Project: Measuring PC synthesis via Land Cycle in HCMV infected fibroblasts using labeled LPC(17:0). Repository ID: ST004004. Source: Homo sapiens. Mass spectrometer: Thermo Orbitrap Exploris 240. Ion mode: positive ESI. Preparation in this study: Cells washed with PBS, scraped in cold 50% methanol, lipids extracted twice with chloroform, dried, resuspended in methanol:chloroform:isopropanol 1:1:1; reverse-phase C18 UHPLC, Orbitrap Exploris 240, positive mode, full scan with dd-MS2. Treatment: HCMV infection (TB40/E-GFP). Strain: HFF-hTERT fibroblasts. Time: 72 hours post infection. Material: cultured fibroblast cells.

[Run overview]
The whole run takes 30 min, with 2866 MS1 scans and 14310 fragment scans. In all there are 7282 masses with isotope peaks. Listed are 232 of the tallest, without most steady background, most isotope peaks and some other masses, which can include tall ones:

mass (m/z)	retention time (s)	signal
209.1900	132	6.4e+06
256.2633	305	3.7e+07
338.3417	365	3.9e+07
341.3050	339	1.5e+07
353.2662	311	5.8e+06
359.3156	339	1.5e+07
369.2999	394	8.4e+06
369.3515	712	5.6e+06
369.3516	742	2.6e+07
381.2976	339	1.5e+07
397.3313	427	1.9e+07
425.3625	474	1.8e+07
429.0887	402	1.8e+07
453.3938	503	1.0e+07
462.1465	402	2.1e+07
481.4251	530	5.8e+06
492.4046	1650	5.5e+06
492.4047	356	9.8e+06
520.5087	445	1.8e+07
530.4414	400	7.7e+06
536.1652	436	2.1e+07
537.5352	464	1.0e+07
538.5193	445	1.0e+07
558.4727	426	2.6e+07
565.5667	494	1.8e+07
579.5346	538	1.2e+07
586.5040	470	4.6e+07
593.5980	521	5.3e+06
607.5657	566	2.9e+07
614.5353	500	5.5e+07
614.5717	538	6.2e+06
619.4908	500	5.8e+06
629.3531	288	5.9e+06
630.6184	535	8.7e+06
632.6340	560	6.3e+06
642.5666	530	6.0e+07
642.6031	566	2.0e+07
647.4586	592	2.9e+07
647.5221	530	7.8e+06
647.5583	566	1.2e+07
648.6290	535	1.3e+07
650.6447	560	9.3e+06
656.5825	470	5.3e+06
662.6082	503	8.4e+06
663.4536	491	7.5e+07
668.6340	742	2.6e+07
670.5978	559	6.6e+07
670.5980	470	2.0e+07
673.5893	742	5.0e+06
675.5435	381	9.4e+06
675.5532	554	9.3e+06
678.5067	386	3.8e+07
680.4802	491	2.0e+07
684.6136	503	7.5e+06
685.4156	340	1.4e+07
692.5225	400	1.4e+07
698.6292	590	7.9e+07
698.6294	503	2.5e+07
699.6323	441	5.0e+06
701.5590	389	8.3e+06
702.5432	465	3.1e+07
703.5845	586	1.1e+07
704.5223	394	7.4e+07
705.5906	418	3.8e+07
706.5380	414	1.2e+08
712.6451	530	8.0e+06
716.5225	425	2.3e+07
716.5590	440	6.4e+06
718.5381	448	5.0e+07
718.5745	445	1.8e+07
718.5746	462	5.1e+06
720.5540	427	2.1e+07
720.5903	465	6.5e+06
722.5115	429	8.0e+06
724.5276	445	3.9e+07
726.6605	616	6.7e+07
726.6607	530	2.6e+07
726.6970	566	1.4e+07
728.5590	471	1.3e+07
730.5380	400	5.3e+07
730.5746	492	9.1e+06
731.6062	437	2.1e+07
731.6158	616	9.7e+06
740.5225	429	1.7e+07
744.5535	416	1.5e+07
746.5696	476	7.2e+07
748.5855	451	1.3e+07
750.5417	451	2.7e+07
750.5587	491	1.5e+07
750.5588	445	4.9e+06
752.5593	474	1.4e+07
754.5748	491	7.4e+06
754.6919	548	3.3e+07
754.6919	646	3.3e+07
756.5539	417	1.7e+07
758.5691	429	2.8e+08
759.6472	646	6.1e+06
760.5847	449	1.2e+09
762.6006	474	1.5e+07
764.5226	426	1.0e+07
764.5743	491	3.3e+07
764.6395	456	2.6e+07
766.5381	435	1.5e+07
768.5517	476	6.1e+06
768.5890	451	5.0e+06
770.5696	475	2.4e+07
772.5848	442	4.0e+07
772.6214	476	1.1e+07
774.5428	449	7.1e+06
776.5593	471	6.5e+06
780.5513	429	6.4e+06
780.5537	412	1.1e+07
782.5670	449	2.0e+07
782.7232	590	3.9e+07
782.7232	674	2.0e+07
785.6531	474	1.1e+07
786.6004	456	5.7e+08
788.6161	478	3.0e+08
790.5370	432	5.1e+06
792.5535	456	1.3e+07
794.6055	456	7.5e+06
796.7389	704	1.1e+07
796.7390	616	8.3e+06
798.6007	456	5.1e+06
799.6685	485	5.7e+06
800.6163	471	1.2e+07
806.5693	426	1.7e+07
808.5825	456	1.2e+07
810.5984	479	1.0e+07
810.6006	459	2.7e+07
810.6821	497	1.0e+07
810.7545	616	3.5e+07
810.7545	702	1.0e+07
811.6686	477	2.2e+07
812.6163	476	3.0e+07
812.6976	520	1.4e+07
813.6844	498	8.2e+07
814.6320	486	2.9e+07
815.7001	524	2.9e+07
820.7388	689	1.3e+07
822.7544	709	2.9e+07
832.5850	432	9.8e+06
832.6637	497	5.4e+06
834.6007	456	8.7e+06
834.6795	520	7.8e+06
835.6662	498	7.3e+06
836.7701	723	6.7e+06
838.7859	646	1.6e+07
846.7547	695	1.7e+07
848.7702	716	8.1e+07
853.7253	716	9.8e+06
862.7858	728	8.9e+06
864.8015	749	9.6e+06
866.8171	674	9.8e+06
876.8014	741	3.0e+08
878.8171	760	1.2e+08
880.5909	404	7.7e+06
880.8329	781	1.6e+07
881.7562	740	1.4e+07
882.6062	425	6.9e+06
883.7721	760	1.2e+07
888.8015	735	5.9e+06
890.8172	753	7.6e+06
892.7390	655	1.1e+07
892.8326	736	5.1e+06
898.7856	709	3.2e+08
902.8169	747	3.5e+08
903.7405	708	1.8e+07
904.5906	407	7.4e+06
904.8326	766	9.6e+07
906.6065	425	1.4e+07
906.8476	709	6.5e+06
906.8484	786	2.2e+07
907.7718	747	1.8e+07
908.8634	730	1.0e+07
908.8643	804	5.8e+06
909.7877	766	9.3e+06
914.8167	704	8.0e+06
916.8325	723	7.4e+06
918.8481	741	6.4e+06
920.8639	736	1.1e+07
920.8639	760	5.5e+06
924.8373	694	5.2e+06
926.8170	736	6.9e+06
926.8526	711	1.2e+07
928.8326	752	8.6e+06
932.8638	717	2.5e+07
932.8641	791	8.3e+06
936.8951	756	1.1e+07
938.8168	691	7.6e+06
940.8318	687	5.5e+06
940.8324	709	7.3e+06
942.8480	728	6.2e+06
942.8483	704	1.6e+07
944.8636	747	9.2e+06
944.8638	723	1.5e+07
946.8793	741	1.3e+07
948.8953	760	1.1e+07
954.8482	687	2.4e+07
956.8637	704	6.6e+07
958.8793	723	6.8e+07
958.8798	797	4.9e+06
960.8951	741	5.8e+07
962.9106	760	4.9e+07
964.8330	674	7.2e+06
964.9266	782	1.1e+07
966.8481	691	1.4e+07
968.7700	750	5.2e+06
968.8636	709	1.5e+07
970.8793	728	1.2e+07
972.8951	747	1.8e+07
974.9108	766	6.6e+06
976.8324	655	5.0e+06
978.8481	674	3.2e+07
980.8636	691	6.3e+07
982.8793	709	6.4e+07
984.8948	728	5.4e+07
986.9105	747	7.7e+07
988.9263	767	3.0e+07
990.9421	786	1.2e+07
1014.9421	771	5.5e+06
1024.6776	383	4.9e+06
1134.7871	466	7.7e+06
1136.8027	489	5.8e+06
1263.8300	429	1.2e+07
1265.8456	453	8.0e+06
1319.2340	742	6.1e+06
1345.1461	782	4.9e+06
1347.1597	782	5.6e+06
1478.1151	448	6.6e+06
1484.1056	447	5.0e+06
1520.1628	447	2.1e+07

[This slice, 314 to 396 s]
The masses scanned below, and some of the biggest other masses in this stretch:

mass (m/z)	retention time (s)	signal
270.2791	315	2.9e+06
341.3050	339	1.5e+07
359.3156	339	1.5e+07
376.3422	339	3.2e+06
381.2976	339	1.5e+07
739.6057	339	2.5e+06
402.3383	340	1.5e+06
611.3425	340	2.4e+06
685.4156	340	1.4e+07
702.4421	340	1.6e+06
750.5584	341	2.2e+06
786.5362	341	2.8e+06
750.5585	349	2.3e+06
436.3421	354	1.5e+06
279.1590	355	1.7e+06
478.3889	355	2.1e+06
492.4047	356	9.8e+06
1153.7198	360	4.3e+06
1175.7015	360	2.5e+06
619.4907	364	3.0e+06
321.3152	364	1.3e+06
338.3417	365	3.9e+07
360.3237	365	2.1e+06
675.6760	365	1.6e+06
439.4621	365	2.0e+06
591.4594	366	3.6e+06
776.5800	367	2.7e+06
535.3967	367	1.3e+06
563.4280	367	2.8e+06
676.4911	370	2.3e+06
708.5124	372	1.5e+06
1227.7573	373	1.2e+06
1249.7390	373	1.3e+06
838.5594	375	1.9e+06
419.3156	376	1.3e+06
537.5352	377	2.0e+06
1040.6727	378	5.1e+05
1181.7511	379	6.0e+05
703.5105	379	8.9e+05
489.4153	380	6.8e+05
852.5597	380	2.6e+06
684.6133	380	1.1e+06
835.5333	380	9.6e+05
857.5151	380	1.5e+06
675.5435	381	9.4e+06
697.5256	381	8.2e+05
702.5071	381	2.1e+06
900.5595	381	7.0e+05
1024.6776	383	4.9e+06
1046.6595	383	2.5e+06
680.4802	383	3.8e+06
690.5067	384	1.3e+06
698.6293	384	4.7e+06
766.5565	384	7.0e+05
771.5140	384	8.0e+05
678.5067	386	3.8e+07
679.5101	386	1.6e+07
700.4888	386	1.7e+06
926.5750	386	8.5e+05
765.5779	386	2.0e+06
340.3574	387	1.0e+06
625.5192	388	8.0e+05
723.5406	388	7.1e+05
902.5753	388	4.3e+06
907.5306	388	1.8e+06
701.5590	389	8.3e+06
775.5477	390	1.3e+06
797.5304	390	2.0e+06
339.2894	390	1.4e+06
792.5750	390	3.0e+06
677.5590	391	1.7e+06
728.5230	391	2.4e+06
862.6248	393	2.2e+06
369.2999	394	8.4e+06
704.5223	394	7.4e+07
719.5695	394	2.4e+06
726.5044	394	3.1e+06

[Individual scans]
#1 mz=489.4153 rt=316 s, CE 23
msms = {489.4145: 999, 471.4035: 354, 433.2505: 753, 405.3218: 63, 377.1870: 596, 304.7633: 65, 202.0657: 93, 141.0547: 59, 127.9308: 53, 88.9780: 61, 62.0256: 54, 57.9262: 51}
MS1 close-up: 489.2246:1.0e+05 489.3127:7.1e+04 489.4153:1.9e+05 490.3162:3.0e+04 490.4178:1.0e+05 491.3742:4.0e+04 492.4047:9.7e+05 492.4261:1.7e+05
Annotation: Neutral losses: H2O to 471.4035. No confident formula. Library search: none.

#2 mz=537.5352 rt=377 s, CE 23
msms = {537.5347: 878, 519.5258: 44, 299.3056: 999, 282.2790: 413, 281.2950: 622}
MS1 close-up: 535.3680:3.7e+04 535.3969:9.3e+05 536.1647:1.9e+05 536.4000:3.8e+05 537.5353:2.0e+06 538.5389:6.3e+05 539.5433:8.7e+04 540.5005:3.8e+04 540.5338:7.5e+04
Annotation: The ion is C34H69N2O2+. Likely class: Fatty Acyls.

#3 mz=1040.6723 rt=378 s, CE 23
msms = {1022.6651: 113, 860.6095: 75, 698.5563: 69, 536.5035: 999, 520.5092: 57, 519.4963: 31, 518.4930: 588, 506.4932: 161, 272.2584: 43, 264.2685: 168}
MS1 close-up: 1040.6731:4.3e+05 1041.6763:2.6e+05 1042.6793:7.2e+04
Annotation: C52H98NO19+; most likely C52H97NO19 as [M+H]+. No structure assigned.

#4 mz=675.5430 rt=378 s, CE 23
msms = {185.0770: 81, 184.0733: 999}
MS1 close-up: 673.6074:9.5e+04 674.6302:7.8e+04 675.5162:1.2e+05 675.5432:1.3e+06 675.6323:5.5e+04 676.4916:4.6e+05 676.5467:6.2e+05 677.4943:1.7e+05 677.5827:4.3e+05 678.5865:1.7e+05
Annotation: C37H76N2O6P+; most likely C37H75N2O6P as [M+H]+. No structure assigned. Likely class: Sphingolipids.

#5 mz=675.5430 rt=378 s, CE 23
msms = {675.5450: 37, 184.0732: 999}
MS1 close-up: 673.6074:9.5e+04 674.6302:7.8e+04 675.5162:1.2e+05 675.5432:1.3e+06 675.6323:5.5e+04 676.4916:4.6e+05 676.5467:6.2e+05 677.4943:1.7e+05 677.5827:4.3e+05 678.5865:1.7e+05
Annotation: C37H76N2O6P+; most likely C37H75N2O6P as [M+H]+. No structure assigned. A better scan would help confirm this.

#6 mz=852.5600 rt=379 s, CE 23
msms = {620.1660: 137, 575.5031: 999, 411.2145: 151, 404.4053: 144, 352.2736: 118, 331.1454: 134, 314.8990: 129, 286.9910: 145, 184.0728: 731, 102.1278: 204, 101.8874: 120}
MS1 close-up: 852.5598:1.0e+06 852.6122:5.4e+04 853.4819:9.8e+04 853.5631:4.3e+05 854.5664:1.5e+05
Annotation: Best ion formula, uncertain: C43H83NO13P+.

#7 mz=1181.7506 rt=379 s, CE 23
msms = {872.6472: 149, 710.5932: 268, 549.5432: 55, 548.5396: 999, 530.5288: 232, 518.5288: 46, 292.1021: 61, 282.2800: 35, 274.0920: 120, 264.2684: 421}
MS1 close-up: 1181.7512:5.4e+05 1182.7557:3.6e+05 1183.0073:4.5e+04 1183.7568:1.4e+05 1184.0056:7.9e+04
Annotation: C59H109N2O21+; most likely C59H108N2O21 as [M+H]+. No structure assigned. Much of the strong signal is not assigned to this ion.

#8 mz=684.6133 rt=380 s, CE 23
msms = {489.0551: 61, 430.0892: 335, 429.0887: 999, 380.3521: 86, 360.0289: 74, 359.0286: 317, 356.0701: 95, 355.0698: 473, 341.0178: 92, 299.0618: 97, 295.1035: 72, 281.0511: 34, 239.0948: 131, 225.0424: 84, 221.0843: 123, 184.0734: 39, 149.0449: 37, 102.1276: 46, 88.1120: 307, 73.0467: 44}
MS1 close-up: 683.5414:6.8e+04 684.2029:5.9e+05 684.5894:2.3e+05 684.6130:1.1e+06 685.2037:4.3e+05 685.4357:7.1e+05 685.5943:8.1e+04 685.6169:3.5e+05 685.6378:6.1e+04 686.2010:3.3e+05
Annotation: Likely siloxane background ion. The spectrum may be mixed.

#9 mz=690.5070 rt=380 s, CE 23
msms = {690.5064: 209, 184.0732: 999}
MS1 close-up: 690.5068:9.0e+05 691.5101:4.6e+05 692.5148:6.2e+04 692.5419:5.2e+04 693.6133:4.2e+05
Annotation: A weak lead: PC 29:1, C37H72NO8P, [M+H]+. A better scan would help confirm this.

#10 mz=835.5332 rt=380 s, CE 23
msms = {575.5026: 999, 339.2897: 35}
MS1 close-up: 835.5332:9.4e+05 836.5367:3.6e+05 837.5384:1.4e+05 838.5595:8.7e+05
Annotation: Elutes with scan 6, and together they fit one molecule, C43H79O13P, as [M+NH4]+ there and [M+H]+ here. So this ion is probably C43H80O13P+.

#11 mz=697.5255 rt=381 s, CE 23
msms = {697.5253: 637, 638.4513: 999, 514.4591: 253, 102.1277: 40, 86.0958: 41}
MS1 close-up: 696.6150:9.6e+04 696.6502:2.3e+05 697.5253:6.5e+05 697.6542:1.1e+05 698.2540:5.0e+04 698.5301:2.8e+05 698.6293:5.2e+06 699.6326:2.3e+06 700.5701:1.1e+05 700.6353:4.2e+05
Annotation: Elutes with scan 4, and together they fit one molecule, C37H75N2O6P, as [M+H]+ there and [M+Na]+ here. [M+Na]+ of SM 32:1;O2, C37H75N2O6P.

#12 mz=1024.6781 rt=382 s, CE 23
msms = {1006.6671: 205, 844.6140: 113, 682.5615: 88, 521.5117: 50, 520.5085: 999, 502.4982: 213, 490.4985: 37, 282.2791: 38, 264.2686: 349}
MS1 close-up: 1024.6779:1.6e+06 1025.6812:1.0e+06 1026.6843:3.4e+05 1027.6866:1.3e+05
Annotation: Neutral losses: H2O to 1006.6671, C6H12O6 to 844.6140. The ion is C52H98NO18+. Much of the strong signal is not assigned to this ion.

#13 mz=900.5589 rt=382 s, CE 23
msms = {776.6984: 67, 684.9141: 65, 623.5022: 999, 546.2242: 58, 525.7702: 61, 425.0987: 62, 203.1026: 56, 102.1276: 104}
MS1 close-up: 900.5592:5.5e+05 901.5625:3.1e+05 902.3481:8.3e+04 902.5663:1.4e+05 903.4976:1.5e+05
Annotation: Best ion formula, uncertain: C47H83NO13P+.

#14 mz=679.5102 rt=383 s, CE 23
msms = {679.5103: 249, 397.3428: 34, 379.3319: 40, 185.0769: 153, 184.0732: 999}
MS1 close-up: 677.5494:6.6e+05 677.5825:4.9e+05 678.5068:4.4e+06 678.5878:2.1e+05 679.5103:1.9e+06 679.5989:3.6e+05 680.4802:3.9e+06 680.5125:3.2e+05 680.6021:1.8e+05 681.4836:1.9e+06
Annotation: Probably PC 28:0, C36H72NO8P, as [M+H]+. What was isolated is the M+1 isotope of that ion.

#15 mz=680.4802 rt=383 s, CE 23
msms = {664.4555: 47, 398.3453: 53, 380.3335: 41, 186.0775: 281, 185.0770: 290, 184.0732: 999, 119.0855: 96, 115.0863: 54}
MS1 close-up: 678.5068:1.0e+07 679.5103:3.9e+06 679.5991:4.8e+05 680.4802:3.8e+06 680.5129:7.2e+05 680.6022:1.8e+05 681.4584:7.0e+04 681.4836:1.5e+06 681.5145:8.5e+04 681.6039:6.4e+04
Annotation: No confident formula. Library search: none.

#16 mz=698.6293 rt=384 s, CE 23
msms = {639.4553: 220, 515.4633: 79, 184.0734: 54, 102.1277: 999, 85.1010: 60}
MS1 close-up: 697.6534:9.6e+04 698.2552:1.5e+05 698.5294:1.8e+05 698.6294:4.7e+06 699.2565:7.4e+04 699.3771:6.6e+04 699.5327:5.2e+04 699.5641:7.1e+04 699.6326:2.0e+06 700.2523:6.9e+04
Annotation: Ranked ion formulas (unconfirmed): C42H84NO6+, score 0.92. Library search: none.

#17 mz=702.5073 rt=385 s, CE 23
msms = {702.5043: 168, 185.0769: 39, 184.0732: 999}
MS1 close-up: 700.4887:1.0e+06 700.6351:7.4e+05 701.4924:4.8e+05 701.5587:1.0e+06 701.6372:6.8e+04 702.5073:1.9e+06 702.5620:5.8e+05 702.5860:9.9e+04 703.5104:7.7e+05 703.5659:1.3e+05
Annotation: Probably PC 30:2, C38H72NO8P, as [M+H]+.

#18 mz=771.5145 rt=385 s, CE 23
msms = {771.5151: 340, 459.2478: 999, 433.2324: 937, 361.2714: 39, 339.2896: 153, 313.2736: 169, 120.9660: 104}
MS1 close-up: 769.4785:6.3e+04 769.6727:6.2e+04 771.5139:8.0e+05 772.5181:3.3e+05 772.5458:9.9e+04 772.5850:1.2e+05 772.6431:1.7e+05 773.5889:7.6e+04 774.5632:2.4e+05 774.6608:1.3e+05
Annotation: Best ion formula, uncertain: C40H77NaO10P+.

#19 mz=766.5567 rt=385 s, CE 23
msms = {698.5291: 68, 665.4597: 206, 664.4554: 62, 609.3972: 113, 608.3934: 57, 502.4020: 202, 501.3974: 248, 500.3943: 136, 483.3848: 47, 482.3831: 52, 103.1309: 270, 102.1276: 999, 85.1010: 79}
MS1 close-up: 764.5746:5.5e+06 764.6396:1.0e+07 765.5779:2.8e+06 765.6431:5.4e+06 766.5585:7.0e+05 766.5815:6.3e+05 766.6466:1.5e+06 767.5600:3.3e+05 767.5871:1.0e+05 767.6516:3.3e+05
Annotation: Best ion formula, uncertain: C40H81NO10P+. A better scan would help confirm this. The spectrum may be mixed.

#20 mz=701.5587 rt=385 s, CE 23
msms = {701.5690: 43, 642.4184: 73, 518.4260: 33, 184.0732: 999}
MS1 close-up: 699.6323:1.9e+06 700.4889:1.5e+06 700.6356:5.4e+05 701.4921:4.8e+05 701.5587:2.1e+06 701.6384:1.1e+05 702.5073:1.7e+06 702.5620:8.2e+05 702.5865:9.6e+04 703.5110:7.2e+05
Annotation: [M+H]+ of SM 34:2;O2, C39H77N2O6P.

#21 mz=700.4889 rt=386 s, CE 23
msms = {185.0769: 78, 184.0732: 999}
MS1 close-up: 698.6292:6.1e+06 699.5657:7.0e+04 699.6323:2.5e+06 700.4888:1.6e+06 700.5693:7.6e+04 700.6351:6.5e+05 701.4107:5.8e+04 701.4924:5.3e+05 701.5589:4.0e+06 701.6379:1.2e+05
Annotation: Best ion formula, uncertain: C36H72NNaO8P+. Likely class: Glycerophospholipids.

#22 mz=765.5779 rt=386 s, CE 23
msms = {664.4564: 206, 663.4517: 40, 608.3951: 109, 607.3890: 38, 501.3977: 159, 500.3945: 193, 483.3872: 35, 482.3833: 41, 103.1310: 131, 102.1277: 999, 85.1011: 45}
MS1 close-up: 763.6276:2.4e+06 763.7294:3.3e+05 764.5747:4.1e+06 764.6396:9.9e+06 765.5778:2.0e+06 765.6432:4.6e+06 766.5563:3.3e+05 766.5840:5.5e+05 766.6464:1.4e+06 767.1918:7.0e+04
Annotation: Best ion formula, uncertain: C40H82N2O9P+. This ion alone may not settle the call. The spectrum may be mixed.

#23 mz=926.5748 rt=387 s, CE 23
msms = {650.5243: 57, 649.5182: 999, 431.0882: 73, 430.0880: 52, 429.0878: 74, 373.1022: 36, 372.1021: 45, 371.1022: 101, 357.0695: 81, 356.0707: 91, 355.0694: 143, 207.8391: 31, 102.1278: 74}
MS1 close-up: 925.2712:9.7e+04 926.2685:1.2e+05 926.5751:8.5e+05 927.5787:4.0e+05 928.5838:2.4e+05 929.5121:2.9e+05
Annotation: Lipid: PI 40:7 (C49H81O13P, [M+NH4]+). Sum composition; the individual chains are not resolved.

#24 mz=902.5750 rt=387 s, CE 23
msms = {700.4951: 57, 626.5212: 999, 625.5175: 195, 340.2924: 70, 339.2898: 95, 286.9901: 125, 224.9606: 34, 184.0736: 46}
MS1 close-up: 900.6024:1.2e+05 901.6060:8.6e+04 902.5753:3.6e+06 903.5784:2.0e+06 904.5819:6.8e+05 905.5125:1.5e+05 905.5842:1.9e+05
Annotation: Best ion formula, uncertain: C47H85NO13P+.

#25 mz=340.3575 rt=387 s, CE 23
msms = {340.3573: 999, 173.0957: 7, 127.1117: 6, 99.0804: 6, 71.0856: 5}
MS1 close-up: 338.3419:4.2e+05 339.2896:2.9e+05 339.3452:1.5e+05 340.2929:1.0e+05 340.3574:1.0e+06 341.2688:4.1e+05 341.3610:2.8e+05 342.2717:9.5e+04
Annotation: The ion is C22H46NO+. A better scan would help confirm this.

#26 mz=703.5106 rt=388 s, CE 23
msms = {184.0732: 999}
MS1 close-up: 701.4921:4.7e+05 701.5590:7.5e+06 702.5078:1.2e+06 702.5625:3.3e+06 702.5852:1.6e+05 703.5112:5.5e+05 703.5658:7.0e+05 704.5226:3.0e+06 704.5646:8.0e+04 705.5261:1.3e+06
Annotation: [M+H]+ of PC 30:2, C38H72NO8P. What was isolated is the M+1 isotope of that ion. The spectrum may be mixed.

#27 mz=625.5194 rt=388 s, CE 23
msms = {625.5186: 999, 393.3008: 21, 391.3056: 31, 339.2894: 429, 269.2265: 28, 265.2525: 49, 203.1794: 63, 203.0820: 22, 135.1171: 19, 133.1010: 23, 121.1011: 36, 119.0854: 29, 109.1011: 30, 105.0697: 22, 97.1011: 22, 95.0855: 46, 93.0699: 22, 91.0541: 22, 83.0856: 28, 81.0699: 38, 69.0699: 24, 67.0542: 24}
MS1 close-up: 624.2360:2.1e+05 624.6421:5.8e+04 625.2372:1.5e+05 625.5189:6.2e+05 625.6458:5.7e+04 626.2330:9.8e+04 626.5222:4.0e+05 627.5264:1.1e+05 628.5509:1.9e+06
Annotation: Elutes with scan 24, which has this ion among its fragments, so it may be a piece broken off in the ion source. From this scan alone: C41H69O4+; most likely C41H70O5 as [M+H-H2O]+. No structure assigned. Likely class: Glycerolipids.

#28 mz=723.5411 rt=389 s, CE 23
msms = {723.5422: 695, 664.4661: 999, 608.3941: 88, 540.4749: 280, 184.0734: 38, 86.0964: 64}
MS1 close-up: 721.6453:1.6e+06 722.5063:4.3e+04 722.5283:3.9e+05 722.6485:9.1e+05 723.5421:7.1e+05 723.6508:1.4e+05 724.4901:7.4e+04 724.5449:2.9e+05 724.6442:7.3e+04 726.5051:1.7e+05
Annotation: Elutes with scan 20, and together they fit one molecule, C39H77N2O6P, as [M+H]+ there and [M+Na]+ here. Neutral losses: C3H9N to 664.4661. A weak lead: SM 34:2;O2, C39H77N2O6P, [M+Na]+.

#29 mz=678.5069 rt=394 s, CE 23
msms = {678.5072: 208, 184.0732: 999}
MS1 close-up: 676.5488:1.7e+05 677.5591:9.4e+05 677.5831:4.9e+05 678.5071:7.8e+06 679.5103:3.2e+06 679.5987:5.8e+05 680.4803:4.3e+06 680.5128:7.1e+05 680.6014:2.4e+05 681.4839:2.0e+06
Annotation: [M+H]+ of PC 28:0, C36H72NO8P.

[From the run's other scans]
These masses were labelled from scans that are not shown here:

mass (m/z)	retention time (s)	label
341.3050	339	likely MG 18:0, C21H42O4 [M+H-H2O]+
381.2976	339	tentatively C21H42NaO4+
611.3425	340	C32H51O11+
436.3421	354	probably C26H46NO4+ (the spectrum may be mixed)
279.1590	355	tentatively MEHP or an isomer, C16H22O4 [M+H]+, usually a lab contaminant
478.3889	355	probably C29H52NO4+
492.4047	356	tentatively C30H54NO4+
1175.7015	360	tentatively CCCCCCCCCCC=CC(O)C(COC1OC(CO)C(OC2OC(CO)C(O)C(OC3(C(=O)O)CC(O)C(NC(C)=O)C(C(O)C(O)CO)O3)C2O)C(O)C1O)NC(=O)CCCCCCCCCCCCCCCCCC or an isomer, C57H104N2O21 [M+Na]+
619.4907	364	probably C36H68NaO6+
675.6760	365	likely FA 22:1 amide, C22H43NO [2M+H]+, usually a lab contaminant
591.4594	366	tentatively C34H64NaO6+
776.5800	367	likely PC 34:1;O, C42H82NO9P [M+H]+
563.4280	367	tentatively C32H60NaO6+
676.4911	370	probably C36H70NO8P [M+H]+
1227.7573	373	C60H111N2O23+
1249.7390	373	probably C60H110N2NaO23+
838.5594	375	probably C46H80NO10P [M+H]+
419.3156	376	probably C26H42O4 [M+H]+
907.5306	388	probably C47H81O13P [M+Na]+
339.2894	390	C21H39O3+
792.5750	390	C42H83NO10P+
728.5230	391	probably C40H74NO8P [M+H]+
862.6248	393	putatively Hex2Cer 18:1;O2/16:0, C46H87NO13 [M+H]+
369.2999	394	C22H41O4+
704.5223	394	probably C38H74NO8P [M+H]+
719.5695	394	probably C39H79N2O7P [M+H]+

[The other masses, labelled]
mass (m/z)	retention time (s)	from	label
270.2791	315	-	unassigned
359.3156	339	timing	probably [M+H]+ of the molecule that gives 381.2976 (tentatively C21H42O4)
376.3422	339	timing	probably [M+NH4]+ of the molecule that gives 381.2976 (tentatively C21H42O4)
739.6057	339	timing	probably [2M+Na]+ of the molecule that gives 341.3050 (likely MG 18:0)
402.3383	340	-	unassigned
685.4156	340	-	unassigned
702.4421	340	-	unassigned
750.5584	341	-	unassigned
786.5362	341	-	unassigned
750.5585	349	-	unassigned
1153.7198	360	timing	probably [M+H]+ of the molecule that gives 1175.7015 (C57H104N2O21)
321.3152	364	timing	probably [M+H-NH3]+ of the molecule that gives 675.6760 (likely FA 22:1 amide), usually a lab contaminant
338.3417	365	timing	probably [M+H]+ of the molecule that gives 675.6760 (likely FA 22:1 amide), usually a lab contaminant
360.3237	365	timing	probably [M+Na]+ of the molecule that gives 675.6760 (likely FA 22:1 amide), usually a lab contaminant
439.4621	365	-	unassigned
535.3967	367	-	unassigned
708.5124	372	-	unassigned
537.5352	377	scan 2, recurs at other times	C34H69N2O2+ (perhaps background, or a peak's tail)
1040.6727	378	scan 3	probably C52H97NO19 [M+H]+
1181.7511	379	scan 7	probably C59H108N2O21 [M+H]+ (the spectrum may be mixed)
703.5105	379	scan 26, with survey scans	probably an isotope peak of 702.5071
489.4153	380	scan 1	unassigned
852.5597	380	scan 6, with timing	probably [M+NH4]+ of the molecule that gives 835.5333 (C43H79O13P)
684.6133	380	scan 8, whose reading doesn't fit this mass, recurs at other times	unassigned (perhaps background, or a peak's tail)
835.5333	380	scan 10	probably C43H79O13P [M+H]+
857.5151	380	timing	probably [M+Na]+ of the molecule that gives 835.5333 (C43H79O13P)
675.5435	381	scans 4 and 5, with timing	probably [M+H]+ of the molecule that gives 697.5256 (SM 32:1;O2)
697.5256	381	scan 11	SM 32:1;O2, C37H75N2O6P [M+Na]+
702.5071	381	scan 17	likely PC 30:2, C38H72NO8P [M+H]+
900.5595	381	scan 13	tentatively C47H83NO13P+
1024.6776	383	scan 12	probably C52H98NO18+ (the spectrum may be mixed)
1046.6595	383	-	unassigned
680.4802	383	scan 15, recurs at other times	unassigned (perhaps background, or a peak's tail)
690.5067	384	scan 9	tentatively PC 29:1, C37H72NO8P [M+H]+
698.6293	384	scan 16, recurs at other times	unassigned (perhaps background, or a peak's tail)
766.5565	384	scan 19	tentatively C40H81NO10P+ (the spectrum may be mixed)
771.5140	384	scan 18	tentatively C40H77NaO10P+
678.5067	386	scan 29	PC 28:0, C36H72NO8P [M+H]+
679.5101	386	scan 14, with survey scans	probably an isotope peak of 678.5067
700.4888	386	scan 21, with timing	probably [M+Na]+ of the molecule that gives 678.5067 (PC 28:0)
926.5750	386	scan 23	PI 40:7, C49H81O13P [M+NH4]+
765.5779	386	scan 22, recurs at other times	tentatively C40H82N2O9P+ (the spectrum may be mixed) (perhaps background, or a peak's tail)
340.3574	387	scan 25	probably C22H46NO+
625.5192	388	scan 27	probably C41H70O5 [M+H-H2O]+
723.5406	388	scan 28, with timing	probably [M+Na]+ of the molecule that gives 701.5590 (SM 34:2;O2)
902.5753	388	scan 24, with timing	probably [M+NH4]+ of the molecule that gives 907.5306 (C47H81O13P)
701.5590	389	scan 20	SM 34:2;O2, C39H77N2O6P [M+H]+
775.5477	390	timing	probably [M+H]+ of the molecule that gives 792.5750 (C42H79O10P)
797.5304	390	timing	probably [M+Na]+ of the molecule that gives 792.5750 (C42H79O10P)
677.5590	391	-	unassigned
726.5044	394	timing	probably [M+Na]+ of the molecule that gives 704.5223 (C38H74NO8P)

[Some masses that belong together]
- At 339 s, 2 masses probably come from one molecule, likely MG 18:0 (C21H42O4): 341.3050 [M+H-H2O]+ and 739.6057 [2M+Na]+.
- At 339 s, 3 masses probably come from one molecule, C21H42O4: 381.2976 [M+Na]+, 359.3156 [M+H]+ and 376.3422 [M+NH4]+.
- At 360 s, 2 masses probably come from one molecule, tentatively CCCCCCCCCCC=CC(O)C(COC1OC(CO)C(OC2OC(CO)C(O)C(OC3(C(=O)O)CC(O)C(NC(C)=O)C(C(O)C(O)CO)O3)C2O)C(O)C1O)NC(=O)CCCCCCCCCCCCCCCCCC or an isomer (C57H104N2O21): 1175.7015 [M+Na]+ and 1153.7198 [M+H]+.
- At 365 s, 4 masses probably come from one molecule, likely FA 22:1 amide (C22H43NO), usually a lab contaminant: 675.6760 [2M+H]+, 338.3417 [M+H]+, 360.3237 [M+Na]+ and 321.3152 [M+H-NH3]+.
- At 380 s, 3 masses probably come from one molecule, C43H79O13P: 835.5333 [M+H]+, 857.5151 [M+Na]+ and 852.5597 [M+NH4]+.
- At 381 s, 2 masses probably come from one molecule, SM 32:1;O2 (C37H75N2O6P): 697.5256 [M+Na]+ and 675.5435 [M+H]+.
- At 386 s, 2 masses probably come from one molecule, PC 28:0 (C36H72NO8P): 678.5067 [M+H]+ and 700.4888 [M+Na]+.
- At 388 s, 2 masses probably come from one molecule, C47H81O13P: 907.5306 [M+Na]+ and 902.5753 [M+NH4]+.
- At 389 s, 2 masses probably come from one molecule, SM 34:2;O2 (C39H77N2O6P): 701.5590 [M+H]+ and 723.5406 [M+Na]+.
- At 390 s, 3 masses probably come from one molecule, C42H79O10P: 792.5750 [M+NH4]+, 775.5477 [M+H]+ and 797.5304 [M+Na]+.
- At 394 s, 2 masses probably come from one molecule, C38H74NO8P: 704.5223 [M+H]+ and 726.5044 [M+Na]+.